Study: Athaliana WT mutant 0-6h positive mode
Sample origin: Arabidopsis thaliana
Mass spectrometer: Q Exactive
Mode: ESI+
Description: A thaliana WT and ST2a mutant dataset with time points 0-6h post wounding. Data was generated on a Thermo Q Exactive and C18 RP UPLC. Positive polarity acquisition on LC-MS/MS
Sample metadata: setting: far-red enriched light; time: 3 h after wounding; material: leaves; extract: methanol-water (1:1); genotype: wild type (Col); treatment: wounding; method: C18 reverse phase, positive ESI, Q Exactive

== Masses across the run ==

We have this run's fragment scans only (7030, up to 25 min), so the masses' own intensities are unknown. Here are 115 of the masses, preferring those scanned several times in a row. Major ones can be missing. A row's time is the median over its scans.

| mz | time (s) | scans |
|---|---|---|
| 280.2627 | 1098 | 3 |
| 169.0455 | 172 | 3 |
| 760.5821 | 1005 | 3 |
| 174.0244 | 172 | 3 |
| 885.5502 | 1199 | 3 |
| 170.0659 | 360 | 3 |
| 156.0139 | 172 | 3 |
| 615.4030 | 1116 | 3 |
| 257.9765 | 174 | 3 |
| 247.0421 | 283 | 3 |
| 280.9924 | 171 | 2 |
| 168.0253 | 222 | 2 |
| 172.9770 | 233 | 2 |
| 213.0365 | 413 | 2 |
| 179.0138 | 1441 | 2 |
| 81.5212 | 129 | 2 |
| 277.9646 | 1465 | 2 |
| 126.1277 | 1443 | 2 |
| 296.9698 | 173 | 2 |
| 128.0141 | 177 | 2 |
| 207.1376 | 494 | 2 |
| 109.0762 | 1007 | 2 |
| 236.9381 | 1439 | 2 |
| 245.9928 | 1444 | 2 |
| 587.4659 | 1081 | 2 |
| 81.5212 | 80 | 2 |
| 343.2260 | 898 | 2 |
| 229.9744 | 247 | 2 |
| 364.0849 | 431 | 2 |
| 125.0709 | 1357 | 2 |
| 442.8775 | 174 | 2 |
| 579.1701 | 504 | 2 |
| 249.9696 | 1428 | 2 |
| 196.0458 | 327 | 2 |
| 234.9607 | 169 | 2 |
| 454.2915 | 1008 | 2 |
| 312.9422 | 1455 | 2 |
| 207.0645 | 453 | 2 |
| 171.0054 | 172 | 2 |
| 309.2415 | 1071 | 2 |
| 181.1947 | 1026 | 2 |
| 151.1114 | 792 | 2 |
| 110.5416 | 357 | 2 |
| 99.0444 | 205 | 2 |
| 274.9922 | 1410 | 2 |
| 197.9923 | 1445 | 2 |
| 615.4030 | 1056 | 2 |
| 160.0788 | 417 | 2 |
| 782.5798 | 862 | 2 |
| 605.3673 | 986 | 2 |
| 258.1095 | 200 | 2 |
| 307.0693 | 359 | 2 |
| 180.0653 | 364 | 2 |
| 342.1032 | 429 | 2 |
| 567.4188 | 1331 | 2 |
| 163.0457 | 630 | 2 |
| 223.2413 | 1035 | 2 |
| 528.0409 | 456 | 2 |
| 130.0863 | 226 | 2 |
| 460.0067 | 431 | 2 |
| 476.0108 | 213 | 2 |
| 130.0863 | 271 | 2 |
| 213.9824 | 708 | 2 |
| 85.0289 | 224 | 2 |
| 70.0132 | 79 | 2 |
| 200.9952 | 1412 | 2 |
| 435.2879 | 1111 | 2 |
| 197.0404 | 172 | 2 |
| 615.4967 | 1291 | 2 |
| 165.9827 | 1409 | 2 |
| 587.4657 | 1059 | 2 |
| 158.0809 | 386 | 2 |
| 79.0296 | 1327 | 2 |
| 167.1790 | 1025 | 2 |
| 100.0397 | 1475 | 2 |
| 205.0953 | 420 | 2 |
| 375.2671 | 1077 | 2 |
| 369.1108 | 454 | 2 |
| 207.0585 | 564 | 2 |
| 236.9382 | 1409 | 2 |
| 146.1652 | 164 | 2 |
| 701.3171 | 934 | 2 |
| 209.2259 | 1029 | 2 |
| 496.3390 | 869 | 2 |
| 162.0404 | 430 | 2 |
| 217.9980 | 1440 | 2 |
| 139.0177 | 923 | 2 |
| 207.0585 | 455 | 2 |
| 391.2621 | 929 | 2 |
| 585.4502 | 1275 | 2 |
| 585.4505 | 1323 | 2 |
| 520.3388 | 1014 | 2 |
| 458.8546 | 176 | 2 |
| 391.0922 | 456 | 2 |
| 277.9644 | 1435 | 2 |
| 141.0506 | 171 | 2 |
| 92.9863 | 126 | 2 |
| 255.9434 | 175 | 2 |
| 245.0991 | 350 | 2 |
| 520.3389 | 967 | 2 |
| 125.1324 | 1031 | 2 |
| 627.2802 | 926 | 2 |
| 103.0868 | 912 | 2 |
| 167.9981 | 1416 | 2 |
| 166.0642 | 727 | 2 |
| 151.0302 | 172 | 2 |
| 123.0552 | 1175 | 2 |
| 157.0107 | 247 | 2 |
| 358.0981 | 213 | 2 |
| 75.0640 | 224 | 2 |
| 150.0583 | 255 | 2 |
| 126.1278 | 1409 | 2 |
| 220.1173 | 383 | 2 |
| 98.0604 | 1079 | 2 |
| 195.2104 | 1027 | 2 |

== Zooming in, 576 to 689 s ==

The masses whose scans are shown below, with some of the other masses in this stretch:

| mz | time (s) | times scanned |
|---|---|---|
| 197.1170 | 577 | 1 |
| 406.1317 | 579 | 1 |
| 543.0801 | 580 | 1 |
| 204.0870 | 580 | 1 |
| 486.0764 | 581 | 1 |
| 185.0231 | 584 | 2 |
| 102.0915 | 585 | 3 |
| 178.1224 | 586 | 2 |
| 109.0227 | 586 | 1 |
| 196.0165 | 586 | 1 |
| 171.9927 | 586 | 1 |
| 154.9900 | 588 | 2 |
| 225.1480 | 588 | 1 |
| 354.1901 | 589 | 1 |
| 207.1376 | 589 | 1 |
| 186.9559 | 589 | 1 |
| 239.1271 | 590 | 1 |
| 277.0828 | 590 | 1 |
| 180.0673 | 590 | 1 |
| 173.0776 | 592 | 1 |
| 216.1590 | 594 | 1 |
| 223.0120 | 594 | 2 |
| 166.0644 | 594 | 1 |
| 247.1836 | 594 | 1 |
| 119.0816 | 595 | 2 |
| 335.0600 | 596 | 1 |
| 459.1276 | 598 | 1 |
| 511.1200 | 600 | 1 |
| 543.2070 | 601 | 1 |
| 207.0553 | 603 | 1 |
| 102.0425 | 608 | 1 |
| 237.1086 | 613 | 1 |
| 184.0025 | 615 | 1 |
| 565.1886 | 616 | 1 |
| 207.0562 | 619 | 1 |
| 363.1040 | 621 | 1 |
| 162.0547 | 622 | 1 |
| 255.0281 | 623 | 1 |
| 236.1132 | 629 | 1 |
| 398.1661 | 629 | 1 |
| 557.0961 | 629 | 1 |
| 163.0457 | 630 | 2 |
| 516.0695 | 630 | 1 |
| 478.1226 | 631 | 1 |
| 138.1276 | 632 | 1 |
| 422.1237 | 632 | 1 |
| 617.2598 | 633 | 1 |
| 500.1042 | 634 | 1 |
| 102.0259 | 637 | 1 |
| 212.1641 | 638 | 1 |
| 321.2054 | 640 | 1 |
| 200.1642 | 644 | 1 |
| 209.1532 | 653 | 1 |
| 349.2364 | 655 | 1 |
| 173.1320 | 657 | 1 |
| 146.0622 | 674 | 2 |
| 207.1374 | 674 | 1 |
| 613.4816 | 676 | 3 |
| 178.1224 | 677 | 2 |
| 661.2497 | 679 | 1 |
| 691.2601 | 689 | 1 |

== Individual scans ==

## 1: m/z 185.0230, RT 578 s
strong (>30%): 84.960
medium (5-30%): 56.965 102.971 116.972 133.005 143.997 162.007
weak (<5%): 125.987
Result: Probably not a sample metabolite as such: calcium adduct ion, CaC5H9N2O3+.

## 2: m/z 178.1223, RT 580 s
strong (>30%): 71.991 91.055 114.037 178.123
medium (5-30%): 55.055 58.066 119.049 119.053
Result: Likely formula C11H16NO ([M]+, ion C11H16NO+). Some main peaks are unassigned, so the spectrum may be mixed.

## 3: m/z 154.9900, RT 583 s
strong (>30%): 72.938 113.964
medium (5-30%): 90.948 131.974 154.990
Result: Reads as inorganic or metal-containing ion.

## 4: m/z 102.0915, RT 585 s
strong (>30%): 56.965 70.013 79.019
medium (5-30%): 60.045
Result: Tentative composition C5H12NO+. The call may need more than this one scan. Some main peaks are unassigned, so the spectrum may be mixed.

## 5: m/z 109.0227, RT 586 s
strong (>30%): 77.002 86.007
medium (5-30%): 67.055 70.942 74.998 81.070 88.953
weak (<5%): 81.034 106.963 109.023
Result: Unassigned.

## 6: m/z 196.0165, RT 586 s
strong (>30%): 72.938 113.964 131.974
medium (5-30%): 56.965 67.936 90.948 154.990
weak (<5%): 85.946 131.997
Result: Reads as inorganic or metal-containing ion.

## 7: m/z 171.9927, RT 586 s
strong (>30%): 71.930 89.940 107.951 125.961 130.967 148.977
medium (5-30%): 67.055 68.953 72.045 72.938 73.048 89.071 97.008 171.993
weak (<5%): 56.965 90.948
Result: Reads as inorganic or metal-containing ion.

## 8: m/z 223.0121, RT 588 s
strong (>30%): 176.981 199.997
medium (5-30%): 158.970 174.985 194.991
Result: Reads as metal adduct ion.

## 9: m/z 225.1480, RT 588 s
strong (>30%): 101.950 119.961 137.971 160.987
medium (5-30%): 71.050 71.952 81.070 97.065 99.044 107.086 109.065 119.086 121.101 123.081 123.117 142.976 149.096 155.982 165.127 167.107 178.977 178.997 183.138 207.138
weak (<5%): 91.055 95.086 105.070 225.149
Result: Tentative composition C13H21O3+. Some main peaks are unassigned, so the spectrum may be mixed.

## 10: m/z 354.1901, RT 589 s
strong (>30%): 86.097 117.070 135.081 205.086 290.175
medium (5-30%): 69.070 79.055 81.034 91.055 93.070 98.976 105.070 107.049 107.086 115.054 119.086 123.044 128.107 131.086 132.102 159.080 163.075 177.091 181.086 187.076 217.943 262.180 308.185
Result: Tentatively CCC(C)C(NC(=O)CC1CCC(=O)C1CC=CCC(=O)O)C(=O)O or a related isomer (C18H27NO6, [M+H]+). Likely class: Carboxylic acids and derivatives.
Candidates for C18H27NO6 [M+H]+, with the chance of each: CCC(C)C(NC(=O)CC1CCC(=O)C1CC=CCC(=O)O)C(=O)O (22%); not listed (78%)
Annotated peaks: 69.070 C5H9+; 79.055 C6H7+; 81.034 C5H5O+; 86.097 C5H12N+; 91.055 C7H7+; 93.070 C7H9+; 105.070 C8H9+; 107.049 C7H7O+; 107.086 C8H11+; 115.054 C9H7+; 117.070 C9H9+; 119.086 C9H11+; 123.044 C7H7O2+; 128.107 C7H14NO+; 131.086 C10H11+; 132.102 C6H14NO2+; 135.081 C9H11O+; 159.080 C11H11O+; 163.075 C10H11O2+; 177.091 C11H13O2+; 181.086 C10H13O3+; 187.076 C12H11O2+; 205.086 C12H13O3+; 290.175 C17H24NO3+ loss of CH2O2 + H2O

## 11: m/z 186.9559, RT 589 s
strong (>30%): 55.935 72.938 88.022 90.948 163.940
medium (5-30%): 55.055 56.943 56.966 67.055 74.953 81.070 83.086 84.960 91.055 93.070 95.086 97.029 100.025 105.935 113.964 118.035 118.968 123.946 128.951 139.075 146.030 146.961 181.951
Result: Reads as inorganic or metal-containing ion.

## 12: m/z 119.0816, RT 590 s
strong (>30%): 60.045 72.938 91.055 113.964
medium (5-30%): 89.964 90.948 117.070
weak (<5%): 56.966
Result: Tentative composition C4H11N2O2+. Some main peaks are unassigned, so the spectrum may be mixed.

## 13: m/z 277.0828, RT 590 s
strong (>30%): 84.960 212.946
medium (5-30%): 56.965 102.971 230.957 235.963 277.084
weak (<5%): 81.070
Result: The ion is C13H18KO4+. Another ion of the same compound would help confirm this. Some main peaks are unassigned, so the spectrum may be mixed.

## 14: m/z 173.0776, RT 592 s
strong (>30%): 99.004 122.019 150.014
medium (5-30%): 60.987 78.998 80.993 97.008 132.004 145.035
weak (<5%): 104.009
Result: Tentative composition C6H14NaO4+. The call may need more than this one scan. Some main peaks are unassigned, so the spectrum may be mixed.

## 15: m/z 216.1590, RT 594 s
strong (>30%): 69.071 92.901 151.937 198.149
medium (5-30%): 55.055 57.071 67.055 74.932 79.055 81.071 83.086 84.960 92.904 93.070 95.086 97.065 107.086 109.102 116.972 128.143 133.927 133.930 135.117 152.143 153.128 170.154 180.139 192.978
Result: Likely formula C11H21NO3 ([M+H]+, ion C11H22NO3+).
Candidates for C11H21NO3 [M+H]+, with the chance of each: 11-amino-11-oxoundecanoic acid, NC(=O)CCCCCCCCCC(=O)O (in silico) (12%); not listed (88%)
Annotated peaks: 55.055 C4H7+; 57.071 C4H9+; 67.055 C5H7+; 69.071 C5H9+; 79.055 C6H7+; 81.071 C6H9+; 83.086 C6H11+; 93.070 C7H9+; 95.086 C7H11+; 97.065 C6H9O+; 107.086 C8H11+; 109.102 C8H13+; 128.143 C8H18N+ loss of C3H4O3; 135.117 C10H15+; 152.143 C10H18N+ loss of CH2O2 + H2O; 153.128 C10H17O+ loss of CH5NO2; 170.154 C10H20NO+ loss of CH2O2; 180.139 C11H18NO+ loss of 2 H2O; 198.149 C11H20NO2+ loss of H2O

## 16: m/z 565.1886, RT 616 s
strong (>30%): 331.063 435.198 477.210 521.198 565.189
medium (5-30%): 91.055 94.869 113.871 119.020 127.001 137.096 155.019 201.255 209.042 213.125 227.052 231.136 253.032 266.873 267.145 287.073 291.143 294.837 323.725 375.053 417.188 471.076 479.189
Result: Likely formula C25H34O13 ([M+Na]+, ion C25H34NaO13+).
Candidates for C25H34O13 [M+Na]+, with the chance of each: CC1=CC(=O)CC(C)(C)C1C=CC(C)OC1OC(COC(=O)CC(=O)O)C(O)C(OC(=O)CC(=O)O)C1O (in silico) (13%); not listed (87%)
Annotated peaks: 91.055 C7H7+; 127.001 C3H4NaO4+; 137.096 C9H13O+; 209.042 C8H10NaO5+; 213.125 C13H18NaO+; 231.136 C13H20NaO2+; 253.032 C9H10NaO7+; 267.145 C11H23O7+; 287.073 C10H16NaO8+; 291.143 C11H24NaO7+; 417.188 C21H30NaO7+; 477.210 C23H34NaO9+ loss of C2O4; 479.189 C22H32NaO10+ loss of C3H2O3; 565.189 C25H34NaO13+ precursor

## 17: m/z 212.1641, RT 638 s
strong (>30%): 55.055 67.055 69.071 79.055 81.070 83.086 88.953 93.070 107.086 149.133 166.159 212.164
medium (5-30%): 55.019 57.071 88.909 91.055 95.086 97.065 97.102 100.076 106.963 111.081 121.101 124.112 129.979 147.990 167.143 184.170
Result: The ion is C12H22NO2+.
Annotated peaks: 55.019 C3H3O+; 55.055 C4H7+; 57.071 C4H9+; 67.055 C5H7+; 69.071 C5H9+; 79.055 C6H7+; 81.070 C6H9+; 83.086 C6H11+; 91.055 C7H7+; 93.070 C7H9+; 95.086 C7H11+; 97.065 C6H9O+; 97.102 C7H13+; 100.076 C5H10NO+; 107.086 C8H11+; 111.081 C7H11O+; 121.101 C9H13+ loss of C3H9NO2; 124.112 C8H14N+ loss of C4H8O2; 149.133 C11H17+ loss of CH5NO2; 166.159 C11H20N+ loss of CH2O2; 167.143 C11H19O+ loss of CH3NO; 184.170 C11H22NO+ loss of CO; 212.164 C12H22NO2+ precursor

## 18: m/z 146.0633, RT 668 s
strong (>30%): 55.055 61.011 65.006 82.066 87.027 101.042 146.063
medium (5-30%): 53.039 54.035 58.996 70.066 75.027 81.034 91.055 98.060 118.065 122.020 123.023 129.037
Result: The ion is C6H12NOS+.
Annotated peaks: 53.039 C4H5+ loss of C2H7NOS; 54.035 C3H4N+ loss of C3H8OS; 55.055 C4H7+ loss of C2H5NOS; 58.996 C2H3S+ loss of C4H9NO; 61.011 C2H5S+ loss of C4H7NO; 65.006 CH5OS+ loss of C5H7N; 70.066 C4H8N+ loss of C2H4OS; 75.027 C3H7S+ loss of C3H5NO; 81.034 C5H5O+; 82.066 C5H8N+ loss of CH4OS; 87.027 C4H7S+ loss of C2H5NO; 98.060 C5H8NO+ loss of CH4S; 101.042 C5H9S+ loss of CH3NO; 129.037 C6H9OS+ loss of NH3; 146.063 C6H12NOS+ precursor

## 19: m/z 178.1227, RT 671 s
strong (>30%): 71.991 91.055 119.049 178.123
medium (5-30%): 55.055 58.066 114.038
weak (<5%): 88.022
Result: The ion is C11H16NO+.
Candidates for C11H16NO [M]+, with the chance of each: trimethyl-(2-oxo-1-phenylethyl)azanium, C[N+](C)(C)C(C=O)c1ccccc1 (9%); (4-formylphenyl)methyl-trimethylazanium, C[N+](C)(C)Cc1ccc(C=O)cc1 (9%); trimethyl(phenacyl)azanium, C[N+](C)(C)CC(=O)c1ccccc1 (7%); not listed (75%)
Annotated peaks: 55.055 C4H7+; 58.066 C3H8N+; 91.055 C7H7+ loss of C4H9NO; 119.049 C8H7O+ loss of C3H9N; 178.123 C11H16NO+ precursor

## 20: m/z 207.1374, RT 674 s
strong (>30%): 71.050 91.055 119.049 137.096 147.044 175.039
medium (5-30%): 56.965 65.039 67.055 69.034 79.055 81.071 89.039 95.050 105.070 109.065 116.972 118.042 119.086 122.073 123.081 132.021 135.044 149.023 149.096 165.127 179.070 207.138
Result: The ion is C13H19O2+.
Annotated peaks: 65.039 C5H5+; 67.055 C5H7+; 69.034 C4H5O+; 71.050 C4H7O+; 79.055 C6H7+; 81.071 C6H9+; 89.039 C7H5+; 91.055 C7H7+; 95.050 C6H7O+; 105.070 C8H9+; 109.065 C7H9O+ loss of C6H10O; 119.049 C8H7O+ loss of C5H12O; 119.086 C9H11+ loss of C4H8O2; 122.073 C8H10O+•; 123.081 C8H11O+ loss of C5H8O; 135.044 C8H7O2+ loss of C5H12; 137.096 C9H13O+ loss of C4H6O; 149.096 C10H13O+ loss of C3H6O; 165.127 C11H17O+ loss of C2H2O; 207.138 C13H19O2+ precursor

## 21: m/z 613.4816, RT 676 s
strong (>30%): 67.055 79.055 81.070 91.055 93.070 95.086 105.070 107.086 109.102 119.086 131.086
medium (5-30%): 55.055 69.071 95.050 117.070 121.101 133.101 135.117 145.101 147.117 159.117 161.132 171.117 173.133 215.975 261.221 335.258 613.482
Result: Likely formula C39H64O5 ([M+H]+, ion C39H65O5+). Likely class: Glycerolipids.
Annotated peaks: 55.055 C4H7+; 67.055 C5H7+; 69.071 C5H9+; 79.055 C6H7+; 81.070 C6H9+; 91.055 C7H7+; 93.070 C7H9+; 95.050 C6H7O+; 95.086 C7H11+; 105.070 C8H9+; 107.086 C8H11+; 109.102 C8H13+; 117.070 C9H9+; 119.086 C9H11+; 121.101 C9H13+; 131.086 C10H11+; 133.101 C10H13+; 135.117 C10H15+; 145.101 C11H13+; 147.117 C11H15+; 159.117 C12H15+; 161.132 C12H17+; 171.117 C13H15+; 173.133 C13H17+; 261.221 C18H29O+; 335.258 C21H35O3+; 613.482 C39H65O5+ precursor

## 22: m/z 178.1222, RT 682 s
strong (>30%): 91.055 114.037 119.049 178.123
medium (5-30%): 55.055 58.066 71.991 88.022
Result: The ion is C11H16NO+.
Candidates for C11H16NO [M]+, with the chance of each: trimethyl-(2-oxo-1-phenylethyl)azanium, C[N+](C)(C)C(C=O)c1ccccc1 (9%); (4-formylphenyl)methyl-trimethylazanium, C[N+](C)(C)Cc1ccc(C=O)cc1 (9%); trimethyl(phenacyl)azanium, C[N+](C)(C)CC(=O)c1ccccc1 (7%); not listed (75%)
Annotated peaks: 55.055 C4H7+; 58.066 C3H8N+; 91.055 C7H7+ loss of C4H9NO; 119.049 C8H7O+ loss of C3H9N; 178.123 C11H16NO+ precursor

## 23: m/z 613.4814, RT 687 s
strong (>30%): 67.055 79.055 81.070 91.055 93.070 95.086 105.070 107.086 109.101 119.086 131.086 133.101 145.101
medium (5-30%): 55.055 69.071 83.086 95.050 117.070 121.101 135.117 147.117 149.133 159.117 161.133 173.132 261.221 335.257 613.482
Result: Likely formula C39H64O5 ([M+H]+, ion C39H65O5+). Likely class: Glycerolipids.
Annotated peaks: 55.055 C4H7+; 67.055 C5H7+; 69.071 C5H9+; 79.055 C6H7+; 81.070 C6H9+; 83.086 C6H11+; 91.055 C7H7+; 93.070 C7H9+; 95.050 C6H7O+; 95.086 C7H11+; 105.070 C8H9+; 107.086 C8H11+; 109.101 C8H13+; 117.070 C9H9+; 119.086 C9H11+; 121.101 C9H13+; 131.086 C10H11+; 133.101 C10H13+; 135.117 C10H15+; 145.101 C11H13+; 147.117 C11H15+; 149.133 C11H17+; 159.117 C12H15+; 161.133 C12H17+; 173.132 C13H17+; 261.221 C18H29O+; 613.482 C39H65O5+ precursor

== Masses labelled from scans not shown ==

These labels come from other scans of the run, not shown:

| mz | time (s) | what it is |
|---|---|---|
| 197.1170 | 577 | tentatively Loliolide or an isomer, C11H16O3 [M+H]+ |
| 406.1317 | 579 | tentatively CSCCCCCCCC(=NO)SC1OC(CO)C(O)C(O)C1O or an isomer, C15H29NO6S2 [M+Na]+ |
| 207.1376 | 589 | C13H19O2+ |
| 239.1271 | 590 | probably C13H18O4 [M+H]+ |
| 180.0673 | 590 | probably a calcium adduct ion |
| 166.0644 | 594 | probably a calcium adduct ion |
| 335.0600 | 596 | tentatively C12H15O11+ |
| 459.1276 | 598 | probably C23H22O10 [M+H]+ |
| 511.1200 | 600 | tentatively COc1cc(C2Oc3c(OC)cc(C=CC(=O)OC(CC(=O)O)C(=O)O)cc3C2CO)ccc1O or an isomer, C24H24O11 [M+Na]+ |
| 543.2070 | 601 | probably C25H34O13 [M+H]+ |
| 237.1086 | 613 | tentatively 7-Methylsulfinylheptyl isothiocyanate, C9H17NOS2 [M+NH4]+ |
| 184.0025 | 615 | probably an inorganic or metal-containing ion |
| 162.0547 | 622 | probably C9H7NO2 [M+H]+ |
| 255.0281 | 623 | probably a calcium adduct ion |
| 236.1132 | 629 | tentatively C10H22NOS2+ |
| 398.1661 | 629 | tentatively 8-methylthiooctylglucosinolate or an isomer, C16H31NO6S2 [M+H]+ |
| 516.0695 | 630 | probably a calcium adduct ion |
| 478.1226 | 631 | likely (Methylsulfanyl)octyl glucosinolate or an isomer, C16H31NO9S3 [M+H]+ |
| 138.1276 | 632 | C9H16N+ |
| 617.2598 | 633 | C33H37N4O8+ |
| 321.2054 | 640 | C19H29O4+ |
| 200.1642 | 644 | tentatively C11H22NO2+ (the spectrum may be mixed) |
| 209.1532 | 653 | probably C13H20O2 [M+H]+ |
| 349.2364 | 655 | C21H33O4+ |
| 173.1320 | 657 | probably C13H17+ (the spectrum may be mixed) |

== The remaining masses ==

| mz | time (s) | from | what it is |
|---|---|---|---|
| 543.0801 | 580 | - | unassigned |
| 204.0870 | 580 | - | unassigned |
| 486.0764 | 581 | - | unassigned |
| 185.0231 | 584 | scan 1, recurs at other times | probably a calcium adduct ion (perhaps background, or a peak's tail) |
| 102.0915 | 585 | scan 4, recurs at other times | tentatively C5H12NO+ (the spectrum may be mixed) (perhaps background, or a peak's tail) |
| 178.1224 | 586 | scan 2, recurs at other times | probably C11H16NO [M]+ (the spectrum may be mixed) (perhaps background, or a peak's tail) |
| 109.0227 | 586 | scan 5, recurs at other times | unassigned (perhaps background, or a peak's tail) |
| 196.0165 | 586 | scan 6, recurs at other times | probably an inorganic or metal-containing ion (perhaps background, or a peak's tail) |
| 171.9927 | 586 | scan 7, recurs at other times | probably an inorganic or metal-containing ion (perhaps background, or a peak's tail) |
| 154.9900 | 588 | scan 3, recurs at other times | probably an inorganic or metal-containing ion (perhaps background, or a peak's tail) |
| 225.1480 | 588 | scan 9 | tentatively C13H21O3+ (the spectrum may be mixed) |
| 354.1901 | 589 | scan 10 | tentatively CCC(C)C(NC(=O)CC1CCC(=O)C1CC=CCC(=O)O)C(=O)O or an isomer, C18H27NO6 [M+H]+ |
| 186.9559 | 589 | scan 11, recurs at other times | probably an inorganic or metal-containing ion (perhaps background, or a peak's tail) |
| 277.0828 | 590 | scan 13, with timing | probably [M+K]+ of the molecule that gives 239.1271 (C13H18O4) |
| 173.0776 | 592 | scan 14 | tentatively C6H14NaO4+ (the spectrum may be mixed) |
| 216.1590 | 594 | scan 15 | probably C11H21NO3 [M+H]+ |
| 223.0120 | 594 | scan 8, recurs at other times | probably a metal adduct ion (perhaps background, or a peak's tail) |
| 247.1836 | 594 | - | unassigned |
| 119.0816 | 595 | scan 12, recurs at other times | tentatively C4H11N2O2+ (the spectrum may be mixed) (perhaps background, or a peak's tail) |
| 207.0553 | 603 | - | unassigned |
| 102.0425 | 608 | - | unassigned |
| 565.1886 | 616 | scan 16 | probably C25H34O13 [M+Na]+ |
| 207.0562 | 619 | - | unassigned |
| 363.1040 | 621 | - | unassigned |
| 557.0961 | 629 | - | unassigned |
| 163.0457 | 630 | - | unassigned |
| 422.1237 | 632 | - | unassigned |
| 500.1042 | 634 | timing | probably [M+Na]+ of the molecule that gives 478.1226 (likely (Methylsulfanyl)octyl glucosinolate or an isomer) |
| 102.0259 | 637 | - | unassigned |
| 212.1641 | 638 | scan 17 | C12H22NO2+ |
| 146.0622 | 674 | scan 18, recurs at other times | C6H12NOS+ (perhaps background, or a peak's tail) |
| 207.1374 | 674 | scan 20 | C13H19O2+ |
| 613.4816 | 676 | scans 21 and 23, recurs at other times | probably C39H64O5 [M+H]+ (perhaps background, or a peak's tail) |
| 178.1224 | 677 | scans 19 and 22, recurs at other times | C11H16NO+ (perhaps background, or a peak's tail) |
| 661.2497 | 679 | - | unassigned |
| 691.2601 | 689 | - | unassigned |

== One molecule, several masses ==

- At 590 s, 2 masses probably come from one molecule, C13H18O4: 239.1271 [M+H]+ and 277.0828 [M+K]+.
- At 631 s, 2 masses probably come from one molecule, likely (Methylsulfanyl)octyl glucosinolate or an isomer (C16H31NO9S3): 478.1226 [M+H]+ and 500.1042 [M+Na]+.